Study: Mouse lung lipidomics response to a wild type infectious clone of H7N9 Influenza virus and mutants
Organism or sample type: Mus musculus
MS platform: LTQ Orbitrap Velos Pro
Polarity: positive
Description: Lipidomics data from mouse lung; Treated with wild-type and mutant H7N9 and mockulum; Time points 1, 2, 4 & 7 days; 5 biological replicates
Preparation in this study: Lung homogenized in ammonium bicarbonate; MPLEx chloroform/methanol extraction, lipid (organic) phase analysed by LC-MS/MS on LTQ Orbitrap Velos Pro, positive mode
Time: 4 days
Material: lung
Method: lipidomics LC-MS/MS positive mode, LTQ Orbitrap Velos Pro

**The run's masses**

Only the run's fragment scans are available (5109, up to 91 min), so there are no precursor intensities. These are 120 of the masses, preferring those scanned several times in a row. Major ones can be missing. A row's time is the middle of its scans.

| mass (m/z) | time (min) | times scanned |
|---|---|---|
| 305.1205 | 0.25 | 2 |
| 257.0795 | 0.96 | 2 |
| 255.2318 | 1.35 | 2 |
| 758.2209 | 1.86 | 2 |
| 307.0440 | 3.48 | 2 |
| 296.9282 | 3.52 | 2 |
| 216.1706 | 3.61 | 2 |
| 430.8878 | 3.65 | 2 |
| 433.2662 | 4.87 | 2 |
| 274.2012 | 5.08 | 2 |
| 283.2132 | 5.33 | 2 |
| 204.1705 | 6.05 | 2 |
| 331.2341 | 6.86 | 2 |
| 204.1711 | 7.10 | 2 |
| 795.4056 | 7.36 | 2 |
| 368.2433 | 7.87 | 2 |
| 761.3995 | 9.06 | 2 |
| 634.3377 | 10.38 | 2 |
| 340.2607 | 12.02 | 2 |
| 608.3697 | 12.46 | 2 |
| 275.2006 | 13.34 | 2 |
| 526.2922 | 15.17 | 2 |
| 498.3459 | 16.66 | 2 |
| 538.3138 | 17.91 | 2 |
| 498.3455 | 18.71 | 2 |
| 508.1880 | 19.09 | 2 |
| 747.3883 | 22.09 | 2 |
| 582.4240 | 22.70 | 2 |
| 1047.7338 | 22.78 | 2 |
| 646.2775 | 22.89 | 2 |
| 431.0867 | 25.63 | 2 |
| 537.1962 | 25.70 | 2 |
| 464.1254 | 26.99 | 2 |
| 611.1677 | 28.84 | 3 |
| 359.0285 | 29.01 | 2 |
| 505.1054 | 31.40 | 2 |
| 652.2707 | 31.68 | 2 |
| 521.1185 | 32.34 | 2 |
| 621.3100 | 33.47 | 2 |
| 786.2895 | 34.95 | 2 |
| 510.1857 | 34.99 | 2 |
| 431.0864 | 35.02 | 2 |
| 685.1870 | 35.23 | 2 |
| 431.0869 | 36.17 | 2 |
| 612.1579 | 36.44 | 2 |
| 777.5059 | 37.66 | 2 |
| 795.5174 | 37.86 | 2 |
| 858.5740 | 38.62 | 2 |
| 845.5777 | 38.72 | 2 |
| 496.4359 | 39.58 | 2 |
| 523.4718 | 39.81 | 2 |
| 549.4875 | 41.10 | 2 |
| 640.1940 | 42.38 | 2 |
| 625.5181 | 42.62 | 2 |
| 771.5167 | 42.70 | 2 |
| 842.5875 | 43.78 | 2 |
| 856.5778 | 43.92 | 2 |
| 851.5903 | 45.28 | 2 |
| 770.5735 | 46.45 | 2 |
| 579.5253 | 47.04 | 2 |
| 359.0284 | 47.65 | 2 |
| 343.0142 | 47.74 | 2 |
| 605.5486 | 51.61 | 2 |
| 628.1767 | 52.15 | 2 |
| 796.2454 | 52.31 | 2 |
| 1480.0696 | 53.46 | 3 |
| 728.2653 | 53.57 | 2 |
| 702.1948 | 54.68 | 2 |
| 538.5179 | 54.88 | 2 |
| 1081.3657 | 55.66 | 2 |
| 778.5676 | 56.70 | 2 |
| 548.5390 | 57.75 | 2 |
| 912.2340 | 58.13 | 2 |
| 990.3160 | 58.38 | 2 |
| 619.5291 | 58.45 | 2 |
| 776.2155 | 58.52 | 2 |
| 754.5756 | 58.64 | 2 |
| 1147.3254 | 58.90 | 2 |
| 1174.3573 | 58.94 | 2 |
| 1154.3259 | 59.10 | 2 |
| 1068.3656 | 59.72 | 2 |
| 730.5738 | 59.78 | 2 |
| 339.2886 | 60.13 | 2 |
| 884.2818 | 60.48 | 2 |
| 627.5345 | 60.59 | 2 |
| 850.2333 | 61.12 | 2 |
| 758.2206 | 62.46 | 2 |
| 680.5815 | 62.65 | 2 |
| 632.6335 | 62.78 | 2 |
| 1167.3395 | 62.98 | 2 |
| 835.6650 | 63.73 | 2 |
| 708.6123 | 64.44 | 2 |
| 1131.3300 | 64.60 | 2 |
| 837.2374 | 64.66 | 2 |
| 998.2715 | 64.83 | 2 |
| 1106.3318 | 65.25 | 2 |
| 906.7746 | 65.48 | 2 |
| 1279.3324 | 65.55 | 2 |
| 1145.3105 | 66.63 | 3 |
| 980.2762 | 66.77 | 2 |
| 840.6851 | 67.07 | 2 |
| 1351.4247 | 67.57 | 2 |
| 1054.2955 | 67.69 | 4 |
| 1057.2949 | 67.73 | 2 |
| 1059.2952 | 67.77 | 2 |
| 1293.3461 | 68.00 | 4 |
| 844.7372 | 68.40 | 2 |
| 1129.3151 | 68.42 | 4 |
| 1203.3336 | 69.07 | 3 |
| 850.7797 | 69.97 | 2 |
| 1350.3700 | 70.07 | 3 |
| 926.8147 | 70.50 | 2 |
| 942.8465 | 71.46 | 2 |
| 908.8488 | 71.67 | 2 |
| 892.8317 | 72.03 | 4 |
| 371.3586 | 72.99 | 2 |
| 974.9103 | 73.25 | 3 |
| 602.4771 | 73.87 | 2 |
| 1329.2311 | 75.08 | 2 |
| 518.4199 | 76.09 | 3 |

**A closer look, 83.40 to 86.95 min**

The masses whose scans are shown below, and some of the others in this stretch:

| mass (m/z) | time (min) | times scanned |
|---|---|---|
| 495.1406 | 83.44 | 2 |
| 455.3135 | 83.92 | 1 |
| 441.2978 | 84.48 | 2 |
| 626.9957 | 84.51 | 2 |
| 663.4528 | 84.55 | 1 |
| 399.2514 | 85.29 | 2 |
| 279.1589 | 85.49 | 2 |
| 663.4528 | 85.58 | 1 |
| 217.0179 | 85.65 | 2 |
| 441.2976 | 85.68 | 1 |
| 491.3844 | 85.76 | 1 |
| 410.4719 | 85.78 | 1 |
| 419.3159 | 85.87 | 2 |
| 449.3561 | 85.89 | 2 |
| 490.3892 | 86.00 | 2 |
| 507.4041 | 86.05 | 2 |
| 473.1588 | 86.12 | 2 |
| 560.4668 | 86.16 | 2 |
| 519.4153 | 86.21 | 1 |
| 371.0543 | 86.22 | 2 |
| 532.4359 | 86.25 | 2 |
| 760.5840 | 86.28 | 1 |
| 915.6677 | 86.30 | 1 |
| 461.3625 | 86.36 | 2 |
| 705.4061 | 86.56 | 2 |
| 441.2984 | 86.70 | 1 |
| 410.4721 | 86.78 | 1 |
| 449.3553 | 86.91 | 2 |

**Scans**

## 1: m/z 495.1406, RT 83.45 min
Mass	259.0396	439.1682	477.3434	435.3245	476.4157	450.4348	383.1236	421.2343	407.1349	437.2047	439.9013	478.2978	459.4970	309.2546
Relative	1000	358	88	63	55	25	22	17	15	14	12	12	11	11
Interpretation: Ranked ion formulas (unconfirmed): C20H28N2NaO9S+ 0.26.

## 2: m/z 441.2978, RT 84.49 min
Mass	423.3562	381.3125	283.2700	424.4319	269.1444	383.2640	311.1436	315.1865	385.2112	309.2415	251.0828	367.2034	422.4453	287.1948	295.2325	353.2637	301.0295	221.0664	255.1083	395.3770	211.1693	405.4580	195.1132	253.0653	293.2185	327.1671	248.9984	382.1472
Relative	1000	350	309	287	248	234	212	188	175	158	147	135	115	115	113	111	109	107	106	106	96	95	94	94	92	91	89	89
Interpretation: Ion formula probably C26H42NaO4+. This ion alone may not settle the call.

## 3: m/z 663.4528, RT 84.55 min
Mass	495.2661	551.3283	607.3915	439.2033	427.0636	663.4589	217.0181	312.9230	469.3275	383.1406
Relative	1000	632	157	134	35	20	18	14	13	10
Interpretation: [M+H]+ of Tris(2,4-di-tert-butylphenyl)phosphate (C42H63O4P); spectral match. CC(C)(C)c1ccc(OP(=O)(Oc2ccc(C(C)(C)C)cc2C(C)(C)C)Oc2ccc(C(C)(C)C)cc2C(C)(C)C)c(C(C)(C)C)c1. Compound class: Organic acids and derivatives > Organic phosphoric acids and derivatives.
Peak assignments:
663.4589 C42H64O4P+ precursor
607.3915 C38H56O4P+ (C4H8 lost)
551.3283 C34H48O4P+
495.2661 C30H40O4P+
439.2033 C26H32O4P+
383.1406 C22H24O4P+

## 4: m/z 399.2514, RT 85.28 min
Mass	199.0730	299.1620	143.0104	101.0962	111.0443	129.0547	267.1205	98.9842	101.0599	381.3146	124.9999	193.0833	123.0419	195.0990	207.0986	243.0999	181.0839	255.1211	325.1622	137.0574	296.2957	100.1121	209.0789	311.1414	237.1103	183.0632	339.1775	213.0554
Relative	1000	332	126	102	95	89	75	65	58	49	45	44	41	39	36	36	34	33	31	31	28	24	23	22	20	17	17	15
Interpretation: Tentative: Tri(butoxyethyl)phosphate (C18H39O7P, [M+H]+), CCCCOCCOP(=O)(OCCOCCCC)OCCOCCCC, or a close isomer. Compound class: Organic acids and derivatives / Organic phosphoric acids and derivatives.
Peak assignments:
299.1620 C12H28O6P+
243.0999 C8H20O6P+
199.0730 C6H16O5P+
143.0104 C2H8O5P+
124.9999 C2H6O4P+
101.0962 C6H13O+
98.9842 H4O4P+

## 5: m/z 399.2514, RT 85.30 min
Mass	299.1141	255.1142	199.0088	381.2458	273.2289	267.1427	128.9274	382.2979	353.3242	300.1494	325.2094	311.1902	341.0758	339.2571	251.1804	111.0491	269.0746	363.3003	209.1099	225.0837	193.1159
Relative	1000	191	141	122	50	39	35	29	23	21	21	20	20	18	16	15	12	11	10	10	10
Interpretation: Ion formula C18H40O7P+; adduct and structure open. A better scan would help confirm this. Much of the strong signal is not assigned to this ion.

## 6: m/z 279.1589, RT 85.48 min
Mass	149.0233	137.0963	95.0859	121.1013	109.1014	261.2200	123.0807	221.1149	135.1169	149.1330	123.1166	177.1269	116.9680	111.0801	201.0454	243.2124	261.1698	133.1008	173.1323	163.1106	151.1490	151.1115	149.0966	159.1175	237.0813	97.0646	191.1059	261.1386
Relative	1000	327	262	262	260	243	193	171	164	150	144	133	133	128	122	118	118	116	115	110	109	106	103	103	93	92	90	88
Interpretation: Ion formula C16H23O4+; adduct and structure open. Class: Benzene and substituted derivatives.
Peak assignments:
191.1059 C12H15O2+ (C4H8O2 lost)
177.1269 C12H17O+
173.1323 C13H17+
159.1175 C12H15+
151.1490 C11H19+
151.1115 C10H15O+
149.1330 C11H17+
149.0966 C10H13O+
149.0233 C8H5O3+
137.0963 C9H13O+
135.1169 C10H15+
133.1008 C10H13+
123.1166 C9H15+
123.0807 C8H11O+
121.1013 C9H13+
111.0801 C7H11O+
109.1014 C8H13+
97.0646 C6H9O+
95.0859 C7H11+

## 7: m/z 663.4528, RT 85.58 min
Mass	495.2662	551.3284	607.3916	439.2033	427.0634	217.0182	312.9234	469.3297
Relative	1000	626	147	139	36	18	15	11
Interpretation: Likely Tris(2,4-di-tert-butylphenyl)phosphate, CC(C)(C)c1ccc(OP(=O)(Oc2ccc(C(C)(C)C)cc2C(C)(C)C)Oc2ccc(C(C)(C)C)cc2C(C)(C)C)c(C(C)(C)C)c1 (C42H63O4P, [M+H]+). Class: Organic phosphoric acids and derivatives.
Peak assignments:
607.3916 C38H56O4P+ (C4H8 lost)
551.3284 C34H48O4P+
495.2662 C30H40O4P+
439.2033 C26H32O4P+
Structure candidates for C42H63O4P [M+H]+, most likely first:
Tris(2,4-di-tert-butylphenyl)phosphate, CC(C)(C)c1ccc(OP(=O)(Oc2ccc(C(C)(C)C)cc2C(C)(C)C)Oc2ccc(C(C)(C)C)cc2C(C)(C)C)c(C(C)(C)C)c1 0.80
tris(3,5-ditert-butylphenyl) phosphate, CC(C)(C)c1cc(OP(=O)(Oc2cc(C(C)(C)C)cc(C(C)(C)C)c2)Oc2cc(C(C)(C)C)cc(C(C)(C)C)c2)cc(C(C)(C)C)c1 0.04
other 0.16

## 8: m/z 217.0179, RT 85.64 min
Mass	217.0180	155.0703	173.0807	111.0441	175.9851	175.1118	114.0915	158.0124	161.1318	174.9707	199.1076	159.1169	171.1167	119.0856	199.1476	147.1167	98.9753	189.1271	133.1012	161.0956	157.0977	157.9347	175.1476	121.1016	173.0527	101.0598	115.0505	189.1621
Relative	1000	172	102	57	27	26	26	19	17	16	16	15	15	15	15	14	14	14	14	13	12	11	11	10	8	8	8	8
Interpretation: Low-mass fragments fit 111.0441 C6H7O2+.

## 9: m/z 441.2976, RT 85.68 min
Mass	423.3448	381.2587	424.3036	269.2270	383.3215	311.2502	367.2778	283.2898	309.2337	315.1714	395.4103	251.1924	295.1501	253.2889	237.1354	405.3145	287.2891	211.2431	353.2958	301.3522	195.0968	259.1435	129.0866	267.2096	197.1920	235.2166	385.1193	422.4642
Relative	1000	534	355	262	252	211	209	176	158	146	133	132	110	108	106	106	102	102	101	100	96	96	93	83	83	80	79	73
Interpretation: Ion formula probably C26H42NaO4+. This ion alone may not settle the call.

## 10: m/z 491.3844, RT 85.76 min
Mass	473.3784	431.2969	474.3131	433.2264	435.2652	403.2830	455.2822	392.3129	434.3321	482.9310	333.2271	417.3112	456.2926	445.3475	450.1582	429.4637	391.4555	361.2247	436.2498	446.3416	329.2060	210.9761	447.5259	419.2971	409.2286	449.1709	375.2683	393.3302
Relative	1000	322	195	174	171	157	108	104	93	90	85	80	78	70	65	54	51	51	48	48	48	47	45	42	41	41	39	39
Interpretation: Ion formula probably C29H51N2O4+.

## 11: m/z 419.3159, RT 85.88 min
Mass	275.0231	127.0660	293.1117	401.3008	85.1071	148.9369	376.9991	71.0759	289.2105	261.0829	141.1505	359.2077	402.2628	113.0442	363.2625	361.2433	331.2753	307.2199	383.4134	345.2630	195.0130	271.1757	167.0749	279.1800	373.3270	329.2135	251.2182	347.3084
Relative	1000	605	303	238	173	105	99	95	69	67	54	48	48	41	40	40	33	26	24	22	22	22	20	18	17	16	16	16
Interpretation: Ion formula probably C26H43O4+. A better scan would help confirm this. Much of the strong signal is not assigned to this ion.

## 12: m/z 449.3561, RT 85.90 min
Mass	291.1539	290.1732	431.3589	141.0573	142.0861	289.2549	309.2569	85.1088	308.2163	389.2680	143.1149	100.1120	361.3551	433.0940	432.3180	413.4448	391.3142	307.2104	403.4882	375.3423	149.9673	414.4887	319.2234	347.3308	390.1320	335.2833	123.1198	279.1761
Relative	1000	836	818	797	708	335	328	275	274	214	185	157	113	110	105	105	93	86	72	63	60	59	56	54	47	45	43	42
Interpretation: Low-mass fragments fit 142.0861 C7H12NO2+, 100.1120 C6H14N+.

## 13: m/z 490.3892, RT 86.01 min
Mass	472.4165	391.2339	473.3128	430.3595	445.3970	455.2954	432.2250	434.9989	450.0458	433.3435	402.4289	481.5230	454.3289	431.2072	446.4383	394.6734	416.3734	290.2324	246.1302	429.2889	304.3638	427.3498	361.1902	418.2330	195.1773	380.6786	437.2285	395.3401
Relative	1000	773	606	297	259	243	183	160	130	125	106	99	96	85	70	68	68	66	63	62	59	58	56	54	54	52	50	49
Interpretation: Ion formula probably C30H52NO4+. Much of the strong signal is not assigned to this ion.

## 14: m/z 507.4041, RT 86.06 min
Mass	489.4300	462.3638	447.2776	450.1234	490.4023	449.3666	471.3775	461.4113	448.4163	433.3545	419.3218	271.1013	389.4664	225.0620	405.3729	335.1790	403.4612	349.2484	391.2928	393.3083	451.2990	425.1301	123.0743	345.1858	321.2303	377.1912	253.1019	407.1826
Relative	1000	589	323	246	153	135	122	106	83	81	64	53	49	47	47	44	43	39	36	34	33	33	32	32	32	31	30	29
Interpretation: Ion formula probably C31H55O5+. A better scan would help confirm this. Much of the strong signal is not assigned to this ion.

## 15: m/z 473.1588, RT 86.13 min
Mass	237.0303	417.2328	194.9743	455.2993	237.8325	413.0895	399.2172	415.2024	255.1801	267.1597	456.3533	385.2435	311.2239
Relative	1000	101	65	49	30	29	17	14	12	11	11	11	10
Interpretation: Not annotated.

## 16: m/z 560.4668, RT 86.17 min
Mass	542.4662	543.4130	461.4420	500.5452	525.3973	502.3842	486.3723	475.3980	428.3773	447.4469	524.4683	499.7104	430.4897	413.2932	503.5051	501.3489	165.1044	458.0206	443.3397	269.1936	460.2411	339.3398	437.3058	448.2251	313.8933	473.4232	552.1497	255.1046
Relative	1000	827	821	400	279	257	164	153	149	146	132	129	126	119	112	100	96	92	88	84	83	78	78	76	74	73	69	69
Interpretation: Ion formula C35H62NO4+; adduct and structure open. A better scan would help confirm this.

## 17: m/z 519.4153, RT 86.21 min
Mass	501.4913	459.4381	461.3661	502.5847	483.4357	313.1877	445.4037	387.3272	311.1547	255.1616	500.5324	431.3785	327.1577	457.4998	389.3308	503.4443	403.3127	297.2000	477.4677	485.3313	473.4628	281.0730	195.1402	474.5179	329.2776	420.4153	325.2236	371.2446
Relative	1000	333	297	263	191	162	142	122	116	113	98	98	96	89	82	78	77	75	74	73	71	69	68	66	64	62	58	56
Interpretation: Ion formula probably C31H55N2O4+. A better scan would help confirm this. Much of the strong signal is not assigned to this ion.

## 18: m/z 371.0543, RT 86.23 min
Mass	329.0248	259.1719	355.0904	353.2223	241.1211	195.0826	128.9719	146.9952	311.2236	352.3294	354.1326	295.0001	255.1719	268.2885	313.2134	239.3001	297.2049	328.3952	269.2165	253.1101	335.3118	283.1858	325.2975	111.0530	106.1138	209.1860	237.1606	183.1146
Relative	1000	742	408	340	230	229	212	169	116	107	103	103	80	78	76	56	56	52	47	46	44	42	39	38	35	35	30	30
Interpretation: Likely metal adduct ion. A better scan would help confirm this.

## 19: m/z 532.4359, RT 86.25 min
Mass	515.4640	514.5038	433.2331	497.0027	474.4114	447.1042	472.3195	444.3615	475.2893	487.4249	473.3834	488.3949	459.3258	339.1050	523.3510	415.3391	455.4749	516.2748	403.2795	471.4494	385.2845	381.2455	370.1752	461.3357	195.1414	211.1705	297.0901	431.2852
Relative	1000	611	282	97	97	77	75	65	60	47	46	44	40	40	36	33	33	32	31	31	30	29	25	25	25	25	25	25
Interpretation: Ion formula probably C33H58NO4+. A better scan would help confirm this. Much of the strong signal is not assigned to this ion.

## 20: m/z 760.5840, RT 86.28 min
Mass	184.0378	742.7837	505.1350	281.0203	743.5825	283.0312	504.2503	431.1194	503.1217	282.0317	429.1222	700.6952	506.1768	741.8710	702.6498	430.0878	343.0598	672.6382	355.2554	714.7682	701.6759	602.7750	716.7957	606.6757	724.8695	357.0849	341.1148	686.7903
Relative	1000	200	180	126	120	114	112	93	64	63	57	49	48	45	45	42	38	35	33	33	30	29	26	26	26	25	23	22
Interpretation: Ion formula C42H83NO8P+; adduct and structure open. Class: Glycerophospholipids.
Peak assignments:
184.0378 C4H11NO5P+

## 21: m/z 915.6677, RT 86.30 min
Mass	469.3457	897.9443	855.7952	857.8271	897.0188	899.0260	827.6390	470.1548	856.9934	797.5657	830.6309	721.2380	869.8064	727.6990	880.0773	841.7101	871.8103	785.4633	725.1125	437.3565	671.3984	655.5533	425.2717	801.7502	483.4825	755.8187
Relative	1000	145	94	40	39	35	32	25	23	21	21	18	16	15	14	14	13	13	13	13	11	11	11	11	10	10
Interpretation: Ion formula probably C56H92NaO8+.

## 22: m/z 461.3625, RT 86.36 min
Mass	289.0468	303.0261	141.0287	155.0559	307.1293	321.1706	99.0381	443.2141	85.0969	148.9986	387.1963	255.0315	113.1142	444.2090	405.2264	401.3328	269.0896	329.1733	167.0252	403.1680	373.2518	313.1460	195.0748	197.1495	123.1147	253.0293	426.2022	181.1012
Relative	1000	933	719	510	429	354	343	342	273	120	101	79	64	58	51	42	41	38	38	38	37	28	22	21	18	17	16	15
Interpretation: Ion formula C29H49O4+; adduct and structure open. A better scan would help confirm this. Much of the strong signal is not assigned to this ion.

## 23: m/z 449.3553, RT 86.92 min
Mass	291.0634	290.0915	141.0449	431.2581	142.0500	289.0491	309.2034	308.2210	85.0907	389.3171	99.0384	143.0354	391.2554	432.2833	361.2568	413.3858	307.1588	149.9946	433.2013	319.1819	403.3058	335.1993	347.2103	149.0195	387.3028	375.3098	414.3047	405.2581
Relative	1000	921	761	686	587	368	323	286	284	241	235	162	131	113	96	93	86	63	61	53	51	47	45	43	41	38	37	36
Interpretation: Low-mass fragments fit 142.0500 C6H8NO3+, 141.0449 C9H5N2+.

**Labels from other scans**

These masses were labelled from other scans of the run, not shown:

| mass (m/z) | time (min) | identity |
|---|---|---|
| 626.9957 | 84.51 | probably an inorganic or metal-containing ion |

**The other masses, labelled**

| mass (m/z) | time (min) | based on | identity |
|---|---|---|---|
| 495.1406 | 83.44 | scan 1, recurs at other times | unknown (perhaps background, or a peak's tail) |
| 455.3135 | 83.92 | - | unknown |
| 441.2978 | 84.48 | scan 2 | tentatively C26H42NaO4+ |
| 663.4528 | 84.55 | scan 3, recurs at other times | putatively Tris(2,4-di-tert-butylphenyl)phosphate, C42H63O4P [M+H]+, usually a lab contaminant (perhaps background, or a peak's tail) |
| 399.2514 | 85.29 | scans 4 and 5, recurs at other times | tentatively Tri(butoxyethyl)phosphate or an isomer, C18H39O7P [M+H]+, usually a lab contaminant (perhaps background, or a peak's tail) |
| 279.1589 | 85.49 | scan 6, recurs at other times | C16H23O4+ (perhaps background, or a peak's tail) |
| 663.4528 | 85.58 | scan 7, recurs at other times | likely Tris(2,4-di-tert-butylphenyl)phosphate, C42H63O4P [M+H]+, usually a lab contaminant (perhaps background, or a peak's tail) |
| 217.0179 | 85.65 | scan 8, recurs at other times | unknown (perhaps background, or a peak's tail) |
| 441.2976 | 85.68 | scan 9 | tentatively C26H42NaO4+ |
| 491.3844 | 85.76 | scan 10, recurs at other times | tentatively C29H51N2O4+ (perhaps background, or a peak's tail) |
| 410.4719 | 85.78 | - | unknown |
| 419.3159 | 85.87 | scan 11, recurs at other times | tentatively C26H43O4+ (the spectrum may be mixed) (perhaps background, or a peak's tail) |
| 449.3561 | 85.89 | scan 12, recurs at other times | unknown (perhaps background, or a peak's tail) |
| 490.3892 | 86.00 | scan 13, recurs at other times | tentatively C30H52NO4+ (the spectrum may be mixed) (perhaps background, or a peak's tail) |
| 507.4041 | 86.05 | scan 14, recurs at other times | tentatively C31H55O5+ (the spectrum may be mixed) (perhaps background, or a peak's tail) |
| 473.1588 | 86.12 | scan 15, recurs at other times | unknown (perhaps background, or a peak's tail) |
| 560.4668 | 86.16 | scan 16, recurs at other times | probably C35H62NO4+ (perhaps background, or a peak's tail) |
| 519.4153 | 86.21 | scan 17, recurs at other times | tentatively C31H55N2O4+ (the spectrum may be mixed) (perhaps background, or a peak's tail) |
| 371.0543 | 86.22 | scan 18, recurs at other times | probably a metal adduct ion (perhaps background, or a peak's tail) |
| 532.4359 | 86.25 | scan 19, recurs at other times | tentatively C33H58NO4+ (the spectrum may be mixed) (perhaps background, or a peak's tail) |
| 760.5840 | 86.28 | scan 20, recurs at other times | C42H83NO8P+ (perhaps background, or a peak's tail) |
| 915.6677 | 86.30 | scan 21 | tentatively C56H92NaO8+ |
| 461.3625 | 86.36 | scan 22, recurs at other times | probably C29H49O4+ (the spectrum may be mixed) (perhaps background, or a peak's tail) |
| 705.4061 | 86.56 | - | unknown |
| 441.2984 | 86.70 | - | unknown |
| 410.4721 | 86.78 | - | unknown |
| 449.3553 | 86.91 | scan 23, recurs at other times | unknown (perhaps background, or a peak's tail) |